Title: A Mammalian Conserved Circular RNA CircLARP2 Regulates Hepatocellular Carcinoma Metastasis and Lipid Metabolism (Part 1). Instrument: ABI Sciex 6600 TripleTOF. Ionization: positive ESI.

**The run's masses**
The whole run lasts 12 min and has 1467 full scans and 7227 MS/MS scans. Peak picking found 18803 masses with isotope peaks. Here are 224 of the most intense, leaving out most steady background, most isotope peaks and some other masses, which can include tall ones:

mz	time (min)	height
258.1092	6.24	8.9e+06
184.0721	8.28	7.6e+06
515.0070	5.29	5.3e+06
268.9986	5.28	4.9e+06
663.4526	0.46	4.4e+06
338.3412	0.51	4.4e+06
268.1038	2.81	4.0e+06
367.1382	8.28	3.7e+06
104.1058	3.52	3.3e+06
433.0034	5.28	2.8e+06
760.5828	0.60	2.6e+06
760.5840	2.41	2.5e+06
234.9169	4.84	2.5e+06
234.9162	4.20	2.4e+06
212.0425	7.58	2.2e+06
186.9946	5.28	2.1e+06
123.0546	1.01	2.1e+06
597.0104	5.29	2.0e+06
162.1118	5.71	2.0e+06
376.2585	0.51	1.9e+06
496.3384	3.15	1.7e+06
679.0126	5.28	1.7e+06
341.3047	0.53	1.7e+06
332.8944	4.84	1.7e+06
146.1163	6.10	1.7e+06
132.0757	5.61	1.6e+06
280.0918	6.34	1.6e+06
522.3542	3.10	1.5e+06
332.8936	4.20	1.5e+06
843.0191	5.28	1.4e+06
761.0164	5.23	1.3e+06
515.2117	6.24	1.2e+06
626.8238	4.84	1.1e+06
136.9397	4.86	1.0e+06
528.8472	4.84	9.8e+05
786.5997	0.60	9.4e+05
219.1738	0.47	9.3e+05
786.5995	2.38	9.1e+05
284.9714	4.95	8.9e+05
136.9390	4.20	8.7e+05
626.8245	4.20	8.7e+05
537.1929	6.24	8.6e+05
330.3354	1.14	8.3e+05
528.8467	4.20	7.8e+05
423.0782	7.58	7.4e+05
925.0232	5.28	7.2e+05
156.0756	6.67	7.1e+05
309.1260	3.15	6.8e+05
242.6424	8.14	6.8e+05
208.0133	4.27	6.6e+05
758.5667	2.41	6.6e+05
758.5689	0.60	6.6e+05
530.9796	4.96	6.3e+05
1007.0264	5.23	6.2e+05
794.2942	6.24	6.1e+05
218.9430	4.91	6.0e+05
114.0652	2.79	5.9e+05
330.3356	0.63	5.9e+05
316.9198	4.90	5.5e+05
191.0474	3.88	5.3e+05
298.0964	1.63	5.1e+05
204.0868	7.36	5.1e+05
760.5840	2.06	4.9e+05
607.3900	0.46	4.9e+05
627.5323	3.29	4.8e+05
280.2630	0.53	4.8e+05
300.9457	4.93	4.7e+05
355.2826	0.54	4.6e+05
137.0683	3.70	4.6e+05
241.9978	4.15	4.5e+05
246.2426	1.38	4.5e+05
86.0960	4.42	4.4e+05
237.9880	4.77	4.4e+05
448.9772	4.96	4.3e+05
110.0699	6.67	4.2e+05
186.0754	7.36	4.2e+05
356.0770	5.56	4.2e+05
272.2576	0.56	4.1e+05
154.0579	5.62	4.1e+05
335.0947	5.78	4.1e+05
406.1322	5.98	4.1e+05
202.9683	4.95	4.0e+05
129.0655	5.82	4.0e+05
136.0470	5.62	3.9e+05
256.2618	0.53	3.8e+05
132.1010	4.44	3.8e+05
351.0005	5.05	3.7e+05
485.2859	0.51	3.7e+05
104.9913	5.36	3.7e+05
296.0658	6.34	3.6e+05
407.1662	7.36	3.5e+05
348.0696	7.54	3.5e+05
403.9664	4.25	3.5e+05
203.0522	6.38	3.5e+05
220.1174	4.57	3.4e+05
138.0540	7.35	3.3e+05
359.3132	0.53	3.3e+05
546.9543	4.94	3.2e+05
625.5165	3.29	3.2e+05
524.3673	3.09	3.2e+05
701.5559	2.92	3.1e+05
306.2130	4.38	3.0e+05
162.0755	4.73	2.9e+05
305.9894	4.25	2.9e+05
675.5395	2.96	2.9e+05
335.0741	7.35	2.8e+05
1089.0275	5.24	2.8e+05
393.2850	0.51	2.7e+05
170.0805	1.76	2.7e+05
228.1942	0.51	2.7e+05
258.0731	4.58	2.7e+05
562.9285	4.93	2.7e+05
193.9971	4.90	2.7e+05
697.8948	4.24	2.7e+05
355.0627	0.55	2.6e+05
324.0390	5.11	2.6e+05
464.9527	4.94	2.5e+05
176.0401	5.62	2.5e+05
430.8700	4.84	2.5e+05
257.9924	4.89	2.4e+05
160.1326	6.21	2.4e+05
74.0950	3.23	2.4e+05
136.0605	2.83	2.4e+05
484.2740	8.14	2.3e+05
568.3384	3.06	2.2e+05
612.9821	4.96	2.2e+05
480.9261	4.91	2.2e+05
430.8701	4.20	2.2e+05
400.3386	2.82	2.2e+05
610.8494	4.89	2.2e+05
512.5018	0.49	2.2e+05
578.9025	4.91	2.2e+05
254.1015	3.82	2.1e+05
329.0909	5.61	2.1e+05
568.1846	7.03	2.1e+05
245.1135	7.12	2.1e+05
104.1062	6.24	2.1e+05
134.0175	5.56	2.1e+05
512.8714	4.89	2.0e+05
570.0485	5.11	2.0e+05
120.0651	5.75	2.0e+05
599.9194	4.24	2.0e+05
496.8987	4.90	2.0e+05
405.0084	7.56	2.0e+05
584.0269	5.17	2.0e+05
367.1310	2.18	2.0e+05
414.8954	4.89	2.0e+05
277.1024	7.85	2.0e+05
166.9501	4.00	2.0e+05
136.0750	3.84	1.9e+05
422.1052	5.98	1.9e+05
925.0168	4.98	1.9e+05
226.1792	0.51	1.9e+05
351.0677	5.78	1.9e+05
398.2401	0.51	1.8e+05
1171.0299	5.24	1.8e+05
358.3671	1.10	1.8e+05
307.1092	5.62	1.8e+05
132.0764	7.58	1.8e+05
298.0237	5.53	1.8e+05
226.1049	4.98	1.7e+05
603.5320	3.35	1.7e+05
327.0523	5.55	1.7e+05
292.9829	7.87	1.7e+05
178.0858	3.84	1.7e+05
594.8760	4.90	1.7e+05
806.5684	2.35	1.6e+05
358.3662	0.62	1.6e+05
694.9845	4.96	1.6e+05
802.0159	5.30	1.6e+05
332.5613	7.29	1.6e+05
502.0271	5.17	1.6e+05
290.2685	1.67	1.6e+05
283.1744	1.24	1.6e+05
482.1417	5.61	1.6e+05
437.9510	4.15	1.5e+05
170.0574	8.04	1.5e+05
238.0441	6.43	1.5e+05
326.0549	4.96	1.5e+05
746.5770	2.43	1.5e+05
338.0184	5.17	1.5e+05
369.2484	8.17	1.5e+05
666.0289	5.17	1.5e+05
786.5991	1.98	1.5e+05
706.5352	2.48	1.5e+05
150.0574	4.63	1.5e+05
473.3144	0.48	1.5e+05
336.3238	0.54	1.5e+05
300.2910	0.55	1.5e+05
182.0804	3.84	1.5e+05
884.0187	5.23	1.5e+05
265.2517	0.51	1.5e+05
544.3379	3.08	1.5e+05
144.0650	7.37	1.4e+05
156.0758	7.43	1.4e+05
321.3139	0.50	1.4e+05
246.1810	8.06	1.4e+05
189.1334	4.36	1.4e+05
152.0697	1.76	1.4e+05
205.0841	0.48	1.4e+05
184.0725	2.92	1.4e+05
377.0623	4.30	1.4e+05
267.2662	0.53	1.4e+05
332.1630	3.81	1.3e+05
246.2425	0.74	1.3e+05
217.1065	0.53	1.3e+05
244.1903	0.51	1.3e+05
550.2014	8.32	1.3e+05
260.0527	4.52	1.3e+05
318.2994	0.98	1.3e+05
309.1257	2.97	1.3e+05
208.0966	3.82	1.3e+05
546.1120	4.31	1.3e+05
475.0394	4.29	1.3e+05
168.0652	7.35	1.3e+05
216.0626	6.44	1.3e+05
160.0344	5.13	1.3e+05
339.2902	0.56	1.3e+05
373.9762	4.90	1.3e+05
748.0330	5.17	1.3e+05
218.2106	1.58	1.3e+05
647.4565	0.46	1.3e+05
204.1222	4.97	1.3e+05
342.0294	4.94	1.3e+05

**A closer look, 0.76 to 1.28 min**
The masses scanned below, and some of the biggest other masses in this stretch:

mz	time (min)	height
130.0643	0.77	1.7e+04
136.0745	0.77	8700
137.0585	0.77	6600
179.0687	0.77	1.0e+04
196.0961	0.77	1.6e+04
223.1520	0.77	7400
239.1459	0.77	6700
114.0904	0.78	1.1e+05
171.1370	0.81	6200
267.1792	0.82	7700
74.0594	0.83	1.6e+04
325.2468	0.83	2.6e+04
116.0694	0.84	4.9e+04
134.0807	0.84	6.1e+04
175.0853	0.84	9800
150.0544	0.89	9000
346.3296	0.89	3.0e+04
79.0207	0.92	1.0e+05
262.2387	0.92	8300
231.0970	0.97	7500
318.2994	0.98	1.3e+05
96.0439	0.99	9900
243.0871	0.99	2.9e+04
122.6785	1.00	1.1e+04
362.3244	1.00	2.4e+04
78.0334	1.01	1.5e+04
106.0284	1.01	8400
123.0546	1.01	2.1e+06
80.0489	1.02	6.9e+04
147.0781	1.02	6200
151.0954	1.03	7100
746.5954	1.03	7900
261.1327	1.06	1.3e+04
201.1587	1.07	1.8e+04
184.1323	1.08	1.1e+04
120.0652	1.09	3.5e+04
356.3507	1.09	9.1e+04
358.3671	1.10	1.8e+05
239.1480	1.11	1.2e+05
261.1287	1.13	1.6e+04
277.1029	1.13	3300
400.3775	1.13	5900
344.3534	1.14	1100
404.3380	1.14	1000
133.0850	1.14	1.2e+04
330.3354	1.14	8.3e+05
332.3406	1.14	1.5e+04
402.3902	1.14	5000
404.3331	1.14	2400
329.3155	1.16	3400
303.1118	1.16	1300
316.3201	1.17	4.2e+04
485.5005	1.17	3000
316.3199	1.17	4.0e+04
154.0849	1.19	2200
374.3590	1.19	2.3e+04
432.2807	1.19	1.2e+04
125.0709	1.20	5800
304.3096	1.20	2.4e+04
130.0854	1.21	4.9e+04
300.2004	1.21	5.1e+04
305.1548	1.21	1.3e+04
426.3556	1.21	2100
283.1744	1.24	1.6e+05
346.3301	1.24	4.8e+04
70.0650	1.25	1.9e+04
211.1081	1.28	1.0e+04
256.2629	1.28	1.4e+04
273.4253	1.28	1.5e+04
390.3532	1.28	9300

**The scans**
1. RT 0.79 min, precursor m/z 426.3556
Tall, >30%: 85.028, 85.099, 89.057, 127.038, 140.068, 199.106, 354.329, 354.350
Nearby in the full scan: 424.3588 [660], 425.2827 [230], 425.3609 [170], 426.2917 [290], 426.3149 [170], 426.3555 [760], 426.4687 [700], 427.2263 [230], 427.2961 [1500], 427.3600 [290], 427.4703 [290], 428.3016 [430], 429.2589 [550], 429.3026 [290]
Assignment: Best ion formula, uncertain: C23H49NNaO4+. This ion alone may not settle the call. The spectrum may be mixed.

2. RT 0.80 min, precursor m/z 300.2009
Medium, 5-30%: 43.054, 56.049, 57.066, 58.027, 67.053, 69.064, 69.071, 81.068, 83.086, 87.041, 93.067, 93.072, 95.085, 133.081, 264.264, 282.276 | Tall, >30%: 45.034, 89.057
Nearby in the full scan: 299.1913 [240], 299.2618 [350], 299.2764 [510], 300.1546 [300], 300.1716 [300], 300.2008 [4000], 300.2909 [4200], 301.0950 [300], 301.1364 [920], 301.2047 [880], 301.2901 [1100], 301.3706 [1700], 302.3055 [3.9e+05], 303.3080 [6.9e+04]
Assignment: Best ion formula, uncertain: C12H30NO7+. This scan alone may not settle the call. Much of the strong signal is not assigned to this ion. The spectrum may be mixed.

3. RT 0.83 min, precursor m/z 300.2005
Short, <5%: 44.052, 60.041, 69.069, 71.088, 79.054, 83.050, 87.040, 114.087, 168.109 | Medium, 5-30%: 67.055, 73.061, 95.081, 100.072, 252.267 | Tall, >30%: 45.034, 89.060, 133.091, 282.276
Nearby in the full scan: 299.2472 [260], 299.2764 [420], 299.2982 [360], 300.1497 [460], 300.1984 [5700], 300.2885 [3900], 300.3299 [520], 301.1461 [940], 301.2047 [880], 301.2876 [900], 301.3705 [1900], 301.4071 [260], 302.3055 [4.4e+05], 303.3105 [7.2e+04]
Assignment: Likely Hexaethylene glycol, OCCOCCOCCOCCOCCOCCO (C12H26O7, [M+NH4]+).
Fragment ions:
- m/z 89.060 C4H9O2+ from *CCOCCO
- m/z 83.050 C5H7O+
- m/z 79.054 C6H7+
- m/z 69.069 C5H9+
- m/z 67.055 C5H7+
- m/z 45.034 C2H5O+
Ranked candidates for C12H26O7 [M+NH4]+:
- Hexaethylene glycol, OCCOCCOCCOCCOCCOCCO, p=0.85
- other, p=0.15

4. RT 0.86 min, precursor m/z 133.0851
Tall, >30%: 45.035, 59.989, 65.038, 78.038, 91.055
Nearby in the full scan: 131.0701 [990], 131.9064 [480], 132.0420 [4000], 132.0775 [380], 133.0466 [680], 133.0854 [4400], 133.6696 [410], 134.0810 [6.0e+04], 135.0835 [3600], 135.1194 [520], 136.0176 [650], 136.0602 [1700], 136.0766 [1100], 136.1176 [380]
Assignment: Best ion formula, uncertain: C6H13O3+. Possibly formed in the source. Much of the strong signal is not assigned to this ion.

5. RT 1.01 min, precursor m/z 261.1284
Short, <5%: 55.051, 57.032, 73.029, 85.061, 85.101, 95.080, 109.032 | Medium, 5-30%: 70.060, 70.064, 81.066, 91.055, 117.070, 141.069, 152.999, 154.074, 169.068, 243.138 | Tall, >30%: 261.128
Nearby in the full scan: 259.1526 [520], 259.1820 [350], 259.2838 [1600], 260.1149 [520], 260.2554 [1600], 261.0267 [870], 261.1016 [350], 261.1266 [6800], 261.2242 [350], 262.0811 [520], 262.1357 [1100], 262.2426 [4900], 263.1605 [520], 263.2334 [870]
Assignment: Mass differences fit C6H12O6 to 81.066. Fragments with one fitting formula: 117.070 C9H9+, 91.055 C7H7+, 85.101 C6H13+, 73.029 C3H5O2+, 57.032 C3H5O+. Possible markers: 91.055 (benzyl or tropylium).

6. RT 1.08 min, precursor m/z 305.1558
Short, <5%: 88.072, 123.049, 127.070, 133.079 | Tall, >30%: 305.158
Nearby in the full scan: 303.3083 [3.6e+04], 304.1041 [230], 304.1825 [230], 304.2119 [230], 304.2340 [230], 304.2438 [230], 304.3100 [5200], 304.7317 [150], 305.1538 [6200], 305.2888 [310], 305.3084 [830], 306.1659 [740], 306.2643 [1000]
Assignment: This mass peaks at the same time as that of scan 3, and together they fit one molecule, C12H26O7, as [M+NH4]+ there and [M+Na]+ here. So this ion is probably C12H26NaO7+.

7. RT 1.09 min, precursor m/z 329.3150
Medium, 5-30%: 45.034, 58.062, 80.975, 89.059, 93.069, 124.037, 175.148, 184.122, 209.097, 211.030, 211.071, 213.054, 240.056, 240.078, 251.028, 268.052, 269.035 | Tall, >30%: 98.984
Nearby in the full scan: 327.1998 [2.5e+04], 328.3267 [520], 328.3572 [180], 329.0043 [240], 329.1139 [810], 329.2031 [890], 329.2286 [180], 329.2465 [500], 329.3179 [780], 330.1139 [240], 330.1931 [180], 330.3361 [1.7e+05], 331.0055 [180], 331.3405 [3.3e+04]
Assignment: Fragments with one fitting formula: 93.069 C7H9+, 89.059 C4H9O2+, 45.034 C2H5O+. Possible markers: 89.059 (polyethylene glycol unit). The spectrum may be mixed.

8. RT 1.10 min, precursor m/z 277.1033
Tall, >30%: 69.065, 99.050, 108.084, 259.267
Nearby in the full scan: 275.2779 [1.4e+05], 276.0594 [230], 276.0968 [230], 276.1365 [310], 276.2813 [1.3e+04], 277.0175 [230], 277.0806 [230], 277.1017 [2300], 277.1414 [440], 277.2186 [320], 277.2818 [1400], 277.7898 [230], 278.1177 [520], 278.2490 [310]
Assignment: Best ion formula, uncertain: C10H22KO6+. This ion alone may not settle the call. Much of the strong signal is not assigned to this ion. The spectrum may be mixed.

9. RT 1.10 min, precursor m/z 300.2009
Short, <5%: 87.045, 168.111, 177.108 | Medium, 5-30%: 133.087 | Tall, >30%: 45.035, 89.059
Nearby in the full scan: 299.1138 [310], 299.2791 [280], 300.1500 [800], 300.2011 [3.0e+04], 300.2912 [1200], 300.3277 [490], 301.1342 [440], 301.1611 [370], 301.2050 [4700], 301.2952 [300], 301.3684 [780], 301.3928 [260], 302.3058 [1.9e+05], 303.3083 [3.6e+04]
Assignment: Composition C12H30NO7+; not identified further.
Fragment ions:
- m/z 89.059 C4H9O2+

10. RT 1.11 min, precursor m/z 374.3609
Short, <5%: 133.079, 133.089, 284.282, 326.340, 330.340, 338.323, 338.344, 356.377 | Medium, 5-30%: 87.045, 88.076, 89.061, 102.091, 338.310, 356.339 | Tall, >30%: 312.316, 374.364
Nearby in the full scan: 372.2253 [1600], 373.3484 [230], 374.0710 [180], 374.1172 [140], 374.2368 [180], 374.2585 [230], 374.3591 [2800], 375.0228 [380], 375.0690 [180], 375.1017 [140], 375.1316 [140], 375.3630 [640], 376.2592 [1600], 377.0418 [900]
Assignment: Composition C22H48NO3+; not identified further. This scan alone may not settle the call.

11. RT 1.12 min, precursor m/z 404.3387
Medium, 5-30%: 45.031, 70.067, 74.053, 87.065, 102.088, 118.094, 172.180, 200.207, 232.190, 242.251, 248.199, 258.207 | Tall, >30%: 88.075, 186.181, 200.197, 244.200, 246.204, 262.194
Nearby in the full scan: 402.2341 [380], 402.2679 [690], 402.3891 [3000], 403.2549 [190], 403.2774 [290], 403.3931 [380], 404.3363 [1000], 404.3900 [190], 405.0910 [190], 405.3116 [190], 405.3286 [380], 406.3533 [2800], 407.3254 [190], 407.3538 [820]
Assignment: Fragments with one fitting formula: 172.180 C9H22N3+, 88.075 C4H10NO+.

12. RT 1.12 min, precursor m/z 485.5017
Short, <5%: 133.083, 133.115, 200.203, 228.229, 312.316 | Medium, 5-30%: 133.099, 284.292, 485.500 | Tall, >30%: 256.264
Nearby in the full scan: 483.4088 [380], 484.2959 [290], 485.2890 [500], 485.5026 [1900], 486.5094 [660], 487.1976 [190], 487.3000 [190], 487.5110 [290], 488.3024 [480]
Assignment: Tentative formulas, best first: C30H65N2O2+ 0.42.

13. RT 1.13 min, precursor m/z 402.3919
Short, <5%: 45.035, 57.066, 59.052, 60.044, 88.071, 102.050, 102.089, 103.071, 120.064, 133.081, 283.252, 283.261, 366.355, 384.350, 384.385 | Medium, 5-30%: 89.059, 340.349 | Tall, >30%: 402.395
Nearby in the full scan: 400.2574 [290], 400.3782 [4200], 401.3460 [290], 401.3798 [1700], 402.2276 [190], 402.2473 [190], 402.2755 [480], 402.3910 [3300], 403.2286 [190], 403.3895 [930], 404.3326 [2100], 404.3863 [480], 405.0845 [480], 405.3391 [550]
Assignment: Best ion formula, uncertain: C24H52NO3+.

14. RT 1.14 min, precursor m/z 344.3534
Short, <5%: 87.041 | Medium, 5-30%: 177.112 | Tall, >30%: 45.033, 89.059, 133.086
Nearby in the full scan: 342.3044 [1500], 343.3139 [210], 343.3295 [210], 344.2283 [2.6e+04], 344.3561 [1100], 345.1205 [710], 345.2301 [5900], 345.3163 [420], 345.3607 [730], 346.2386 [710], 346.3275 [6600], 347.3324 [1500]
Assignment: Fragments with one fitting formula: 89.059 C4H9O2+, 45.033 C2H5O+. Possible markers: 89.059 (polyethylene glycol unit). The spectrum may be mixed.

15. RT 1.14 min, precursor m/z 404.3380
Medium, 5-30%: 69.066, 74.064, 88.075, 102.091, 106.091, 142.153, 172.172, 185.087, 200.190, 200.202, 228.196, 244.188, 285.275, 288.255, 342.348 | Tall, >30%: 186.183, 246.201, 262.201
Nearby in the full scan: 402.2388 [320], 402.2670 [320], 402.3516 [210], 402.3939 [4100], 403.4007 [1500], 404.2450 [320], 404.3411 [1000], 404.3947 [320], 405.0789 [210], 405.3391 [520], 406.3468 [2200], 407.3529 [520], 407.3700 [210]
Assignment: Fragments with one fitting formula: 88.075 C4H10NO+.

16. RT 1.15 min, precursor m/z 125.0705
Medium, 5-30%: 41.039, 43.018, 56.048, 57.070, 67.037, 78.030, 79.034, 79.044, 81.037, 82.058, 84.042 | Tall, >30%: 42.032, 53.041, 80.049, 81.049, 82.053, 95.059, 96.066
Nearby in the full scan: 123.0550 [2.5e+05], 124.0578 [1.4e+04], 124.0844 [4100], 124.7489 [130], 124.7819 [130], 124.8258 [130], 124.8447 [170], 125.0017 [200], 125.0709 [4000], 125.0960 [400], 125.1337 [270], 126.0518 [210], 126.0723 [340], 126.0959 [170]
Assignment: Best ion formula, uncertain: C6H9N2O+. The call may need more than this one scan.

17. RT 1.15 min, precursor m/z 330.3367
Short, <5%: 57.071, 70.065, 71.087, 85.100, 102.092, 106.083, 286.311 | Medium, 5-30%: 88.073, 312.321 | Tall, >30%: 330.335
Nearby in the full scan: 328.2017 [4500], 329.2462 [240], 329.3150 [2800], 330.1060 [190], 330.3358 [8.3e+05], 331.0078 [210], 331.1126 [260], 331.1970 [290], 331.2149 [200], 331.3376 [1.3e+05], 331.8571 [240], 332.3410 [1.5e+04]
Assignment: Best ion formula, uncertain: C20H44NO2+. The call may need more than this one scan.

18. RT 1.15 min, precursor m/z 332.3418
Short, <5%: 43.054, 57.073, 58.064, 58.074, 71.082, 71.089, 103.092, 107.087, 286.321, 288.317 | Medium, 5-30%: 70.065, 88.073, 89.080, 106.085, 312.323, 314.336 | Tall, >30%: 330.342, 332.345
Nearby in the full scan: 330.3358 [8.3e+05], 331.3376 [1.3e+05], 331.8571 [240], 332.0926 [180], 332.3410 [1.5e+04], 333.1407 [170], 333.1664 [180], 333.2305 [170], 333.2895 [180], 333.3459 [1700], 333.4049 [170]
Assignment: Fragments with one fitting formula: 106.085 C4H12NO2+, 70.065 C4H8N+.

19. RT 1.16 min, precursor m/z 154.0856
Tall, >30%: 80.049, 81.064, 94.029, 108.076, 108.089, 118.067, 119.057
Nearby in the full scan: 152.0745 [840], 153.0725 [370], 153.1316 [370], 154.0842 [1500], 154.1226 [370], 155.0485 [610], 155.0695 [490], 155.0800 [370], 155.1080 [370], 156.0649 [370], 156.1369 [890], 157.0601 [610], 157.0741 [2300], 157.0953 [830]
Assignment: Composition C8H12NO2+; not identified further. Much of the strong signal is not assigned to this ion.

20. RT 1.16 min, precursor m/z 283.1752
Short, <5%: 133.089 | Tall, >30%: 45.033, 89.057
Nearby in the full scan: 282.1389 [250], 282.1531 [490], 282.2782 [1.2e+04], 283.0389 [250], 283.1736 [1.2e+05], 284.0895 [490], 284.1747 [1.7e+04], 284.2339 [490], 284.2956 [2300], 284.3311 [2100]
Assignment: This mass peaks at the same time as that of scan 3, and the two masses fit one molecule, C12H26O7, as [M+NH4]+ there and [M+H]+ here. Hexaethylene glycol, OCCOCCOCCOCCOCCOCCO; C12H26O7, [M+H]+. No standard was run. Class: Organooxygen compounds.
Fragment ions:
- m/z 45.033 C2H5O+
Ranked candidates for C12H26O7 [M+H]+:
- Hexaethylene glycol, OCCOCCOCCOCCOCCOCCO, p=0.96
- other, p=0.04

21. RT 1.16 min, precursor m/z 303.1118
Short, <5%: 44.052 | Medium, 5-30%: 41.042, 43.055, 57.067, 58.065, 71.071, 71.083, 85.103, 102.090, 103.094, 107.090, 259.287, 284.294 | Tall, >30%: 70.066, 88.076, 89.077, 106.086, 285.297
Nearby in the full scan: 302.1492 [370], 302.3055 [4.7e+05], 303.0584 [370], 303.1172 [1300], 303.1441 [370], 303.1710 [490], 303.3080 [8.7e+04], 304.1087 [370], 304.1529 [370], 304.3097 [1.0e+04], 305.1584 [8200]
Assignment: Fragments with one fitting formula: 106.086 C4H12NO2+, 88.076 C4H10NO+, 70.066 C4H8N+, 58.065 C3H8N+, 43.055 C3H7+. Possible markers: 70.066 (proline immonium).

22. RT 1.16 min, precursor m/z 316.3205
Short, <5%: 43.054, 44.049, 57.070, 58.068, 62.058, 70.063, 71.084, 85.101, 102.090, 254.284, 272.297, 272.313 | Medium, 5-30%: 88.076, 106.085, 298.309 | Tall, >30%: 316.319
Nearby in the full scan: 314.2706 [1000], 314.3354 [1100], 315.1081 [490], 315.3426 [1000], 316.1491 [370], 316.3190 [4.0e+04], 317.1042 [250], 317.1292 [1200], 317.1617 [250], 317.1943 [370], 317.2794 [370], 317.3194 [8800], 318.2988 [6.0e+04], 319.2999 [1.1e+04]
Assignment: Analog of Lauryldiethanolamine (CCCCCCCCCCCCN(CCO)CCO); mass difference +42.0470, +C3H6. Formula C19H41NO2, [M+H]+. The link is tentative.
Fragment ions:
- m/z 316.319 C19H42NO2+ precursor
- m/z 298.309 C19H40NO+ loss of H2O
- m/z 254.284 C17H36N+ loss of C2H6O2
- m/z 106.085 C4H12NO2+
- m/z 88.076 C4H10NO+
- m/z 85.101 C6H13+
- m/z 71.084 C5H11+
- m/z 57.070 C4H9+

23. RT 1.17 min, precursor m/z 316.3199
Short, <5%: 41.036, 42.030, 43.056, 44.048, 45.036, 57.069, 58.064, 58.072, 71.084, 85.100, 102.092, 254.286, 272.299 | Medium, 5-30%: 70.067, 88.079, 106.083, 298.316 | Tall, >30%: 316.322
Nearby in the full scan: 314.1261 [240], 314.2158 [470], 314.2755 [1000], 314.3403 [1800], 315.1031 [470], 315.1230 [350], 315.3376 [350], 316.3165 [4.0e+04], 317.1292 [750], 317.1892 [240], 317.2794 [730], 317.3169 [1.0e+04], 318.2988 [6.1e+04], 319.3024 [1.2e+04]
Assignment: Composition C19H42NO2+; not identified further. This scan alone may not settle the call.

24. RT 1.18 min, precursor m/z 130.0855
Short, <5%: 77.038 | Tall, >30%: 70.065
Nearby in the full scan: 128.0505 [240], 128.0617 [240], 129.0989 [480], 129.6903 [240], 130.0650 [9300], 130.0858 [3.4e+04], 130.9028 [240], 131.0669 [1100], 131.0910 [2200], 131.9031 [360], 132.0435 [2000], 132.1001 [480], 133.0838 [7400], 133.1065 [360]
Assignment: Best ion formula, uncertain: C6H12NO2+.
Fragment ions:
- m/z 70.065 C4H8N+ loss of C2H4O2
Ranked candidates for C6H11NO2 [M+H]+:
- O=C(O)CC1CCCN1, p=0.09
- Methyl D-prolinate, COC(=O)C1CCCN1, p=0.06
- other, p=0.85

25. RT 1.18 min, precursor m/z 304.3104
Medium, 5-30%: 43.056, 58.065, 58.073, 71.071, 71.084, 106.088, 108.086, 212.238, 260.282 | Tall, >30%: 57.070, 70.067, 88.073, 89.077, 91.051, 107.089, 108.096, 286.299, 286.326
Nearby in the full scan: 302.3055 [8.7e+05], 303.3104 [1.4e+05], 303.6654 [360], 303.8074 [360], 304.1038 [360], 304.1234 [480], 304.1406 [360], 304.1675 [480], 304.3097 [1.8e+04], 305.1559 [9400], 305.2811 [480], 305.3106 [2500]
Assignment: Mass differences fit H2O to 286.299. Fragments with one fitting formula: 71.084 C5H11+, 58.065 C3H8N+, 57.070 C4H9+.

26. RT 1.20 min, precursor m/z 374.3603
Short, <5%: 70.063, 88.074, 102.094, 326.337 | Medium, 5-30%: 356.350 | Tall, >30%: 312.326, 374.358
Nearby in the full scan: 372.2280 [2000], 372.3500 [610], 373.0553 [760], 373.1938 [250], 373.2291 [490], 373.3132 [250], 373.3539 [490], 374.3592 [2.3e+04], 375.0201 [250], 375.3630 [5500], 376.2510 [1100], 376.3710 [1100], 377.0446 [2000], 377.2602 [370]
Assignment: Tentative formulas, best first: C22H48NO3+ 0.84. The first would be C22H47NO3 as [M+H]+. Under C22H48NO3+: fragments: 356.350 C22H46NO2+, 312.326 C20H42NO+. Mass differences fit H2O to 356.350.

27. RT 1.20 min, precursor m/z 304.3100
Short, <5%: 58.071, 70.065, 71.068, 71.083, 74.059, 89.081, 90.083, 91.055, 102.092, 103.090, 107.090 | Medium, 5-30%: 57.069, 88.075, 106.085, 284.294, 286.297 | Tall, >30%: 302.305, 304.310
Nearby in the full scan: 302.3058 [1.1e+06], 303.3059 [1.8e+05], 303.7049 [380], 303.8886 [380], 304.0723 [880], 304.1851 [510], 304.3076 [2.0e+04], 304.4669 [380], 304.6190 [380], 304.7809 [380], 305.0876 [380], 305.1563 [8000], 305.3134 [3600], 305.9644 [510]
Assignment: Fragments with one fitting formula: 91.055 C7H7+, 88.075 C4H10NO+, 74.059 C3H8NO+, 70.065 C4H8N+, 57.069 C4H9+.

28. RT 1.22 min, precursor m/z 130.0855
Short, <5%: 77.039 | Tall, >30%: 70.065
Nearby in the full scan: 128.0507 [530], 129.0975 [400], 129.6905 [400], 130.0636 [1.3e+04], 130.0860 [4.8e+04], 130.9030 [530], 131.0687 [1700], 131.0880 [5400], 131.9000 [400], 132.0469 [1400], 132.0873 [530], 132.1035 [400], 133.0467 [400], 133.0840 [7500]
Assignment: Best ion formula, uncertain: C6H12NO2+.
Fragment ions:
- m/z 70.065 C4H8N+ loss of C2H4O2
Ranked candidates for C6H11NO2 [M+H]+:
- O=C(O)CC1CCCN1, p=0.09
- Methyl D-prolinate, COC(=O)C1CCCN1, p=0.06
- other, p=0.85

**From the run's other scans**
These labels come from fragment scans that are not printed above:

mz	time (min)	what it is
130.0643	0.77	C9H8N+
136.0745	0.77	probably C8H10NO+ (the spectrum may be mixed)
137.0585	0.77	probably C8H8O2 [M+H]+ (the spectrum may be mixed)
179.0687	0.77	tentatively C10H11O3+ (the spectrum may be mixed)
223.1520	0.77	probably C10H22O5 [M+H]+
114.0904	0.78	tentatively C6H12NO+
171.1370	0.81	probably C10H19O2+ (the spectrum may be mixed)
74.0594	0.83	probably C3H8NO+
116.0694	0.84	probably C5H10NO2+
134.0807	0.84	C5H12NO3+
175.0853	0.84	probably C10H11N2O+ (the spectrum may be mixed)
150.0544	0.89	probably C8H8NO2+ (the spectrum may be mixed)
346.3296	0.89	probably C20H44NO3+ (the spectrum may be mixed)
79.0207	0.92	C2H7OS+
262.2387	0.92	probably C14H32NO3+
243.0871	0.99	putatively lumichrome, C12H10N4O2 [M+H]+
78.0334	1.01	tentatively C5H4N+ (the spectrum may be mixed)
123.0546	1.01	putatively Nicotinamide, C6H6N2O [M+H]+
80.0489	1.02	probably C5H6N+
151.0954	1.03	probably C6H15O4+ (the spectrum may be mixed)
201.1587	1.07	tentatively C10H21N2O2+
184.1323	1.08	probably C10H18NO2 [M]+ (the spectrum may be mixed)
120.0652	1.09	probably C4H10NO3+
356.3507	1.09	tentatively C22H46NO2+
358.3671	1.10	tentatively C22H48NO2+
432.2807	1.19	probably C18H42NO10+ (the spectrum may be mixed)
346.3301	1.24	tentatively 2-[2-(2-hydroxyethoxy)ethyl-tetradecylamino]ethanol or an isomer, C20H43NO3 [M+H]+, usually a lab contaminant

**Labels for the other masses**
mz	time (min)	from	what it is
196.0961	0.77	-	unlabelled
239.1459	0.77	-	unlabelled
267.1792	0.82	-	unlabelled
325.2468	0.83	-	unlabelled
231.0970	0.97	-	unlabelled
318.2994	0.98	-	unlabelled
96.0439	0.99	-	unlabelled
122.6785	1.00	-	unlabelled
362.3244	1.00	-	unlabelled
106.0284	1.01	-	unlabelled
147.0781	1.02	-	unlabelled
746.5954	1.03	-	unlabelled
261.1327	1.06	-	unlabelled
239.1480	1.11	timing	probably [M+H]+ of the molecule that gives 277.1029 (tentatively C10H22O6)
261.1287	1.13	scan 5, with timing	probably [M+Na]+ of the molecule that gives 277.1029 (tentatively C10H22O6)
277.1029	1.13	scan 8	tentatively C10H22KO6+ (the spectrum may be mixed), which with 239.1480 and 261.1287 fits [M+K]+ of C10H22O6
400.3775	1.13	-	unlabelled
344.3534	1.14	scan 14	unlabelled
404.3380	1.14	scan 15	unlabelled
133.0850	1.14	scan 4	tentatively C6H13O3+ (the spectrum may be mixed)
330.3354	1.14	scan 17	tentatively C20H44NO2+
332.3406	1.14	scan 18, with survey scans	probably an isotope peak of 330.3354
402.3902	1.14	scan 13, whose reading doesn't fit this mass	unlabelled
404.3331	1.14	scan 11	unlabelled
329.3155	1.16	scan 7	unlabelled
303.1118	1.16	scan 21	unlabelled
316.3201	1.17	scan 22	probably C19H41NO2 [M+H]+
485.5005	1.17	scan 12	unlabelled
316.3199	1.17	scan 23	probably C19H42NO2+
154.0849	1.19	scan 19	probably C8H12NO2+ (the spectrum may be mixed)
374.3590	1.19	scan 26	unlabelled
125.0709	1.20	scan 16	tentatively C6H9N2O+
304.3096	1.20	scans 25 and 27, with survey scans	probably an isotope peak of 302.3055
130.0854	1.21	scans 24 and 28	tentatively C6H12NO2+
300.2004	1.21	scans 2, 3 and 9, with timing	probably [M+NH4]+ of the molecule that gives 283.1744 (Hexaethylene glycol), usually a lab contaminant
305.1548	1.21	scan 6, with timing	probably [M+Na]+ of the molecule that gives 283.1744 (Hexaethylene glycol), usually a lab contaminant
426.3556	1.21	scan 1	tentatively C23H49NNaO4+ (the spectrum may be mixed)
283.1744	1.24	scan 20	Hexaethylene glycol, C12H26O7 [M+H]+, usually a lab contaminant
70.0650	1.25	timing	probably an in-source fragment of the molecule that gives 130.0854 (tentatively C6H12NO2+)
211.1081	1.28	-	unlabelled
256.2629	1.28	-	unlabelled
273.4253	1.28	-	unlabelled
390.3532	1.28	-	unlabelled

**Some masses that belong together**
- At 1.13 min, 3 masses probably come from one molecule, C10H22O6: 277.1029 [M+K]+, 239.1480 [M+H]+ and 261.1287 [M+Na]+.
- At 1.24 min, 3 masses probably come from one molecule, Hexaethylene glycol (C12H26O7), usually a lab contaminant: 283.1744 [M+H]+, 305.1548 [M+Na]+ and 300.2004 [M+NH4]+.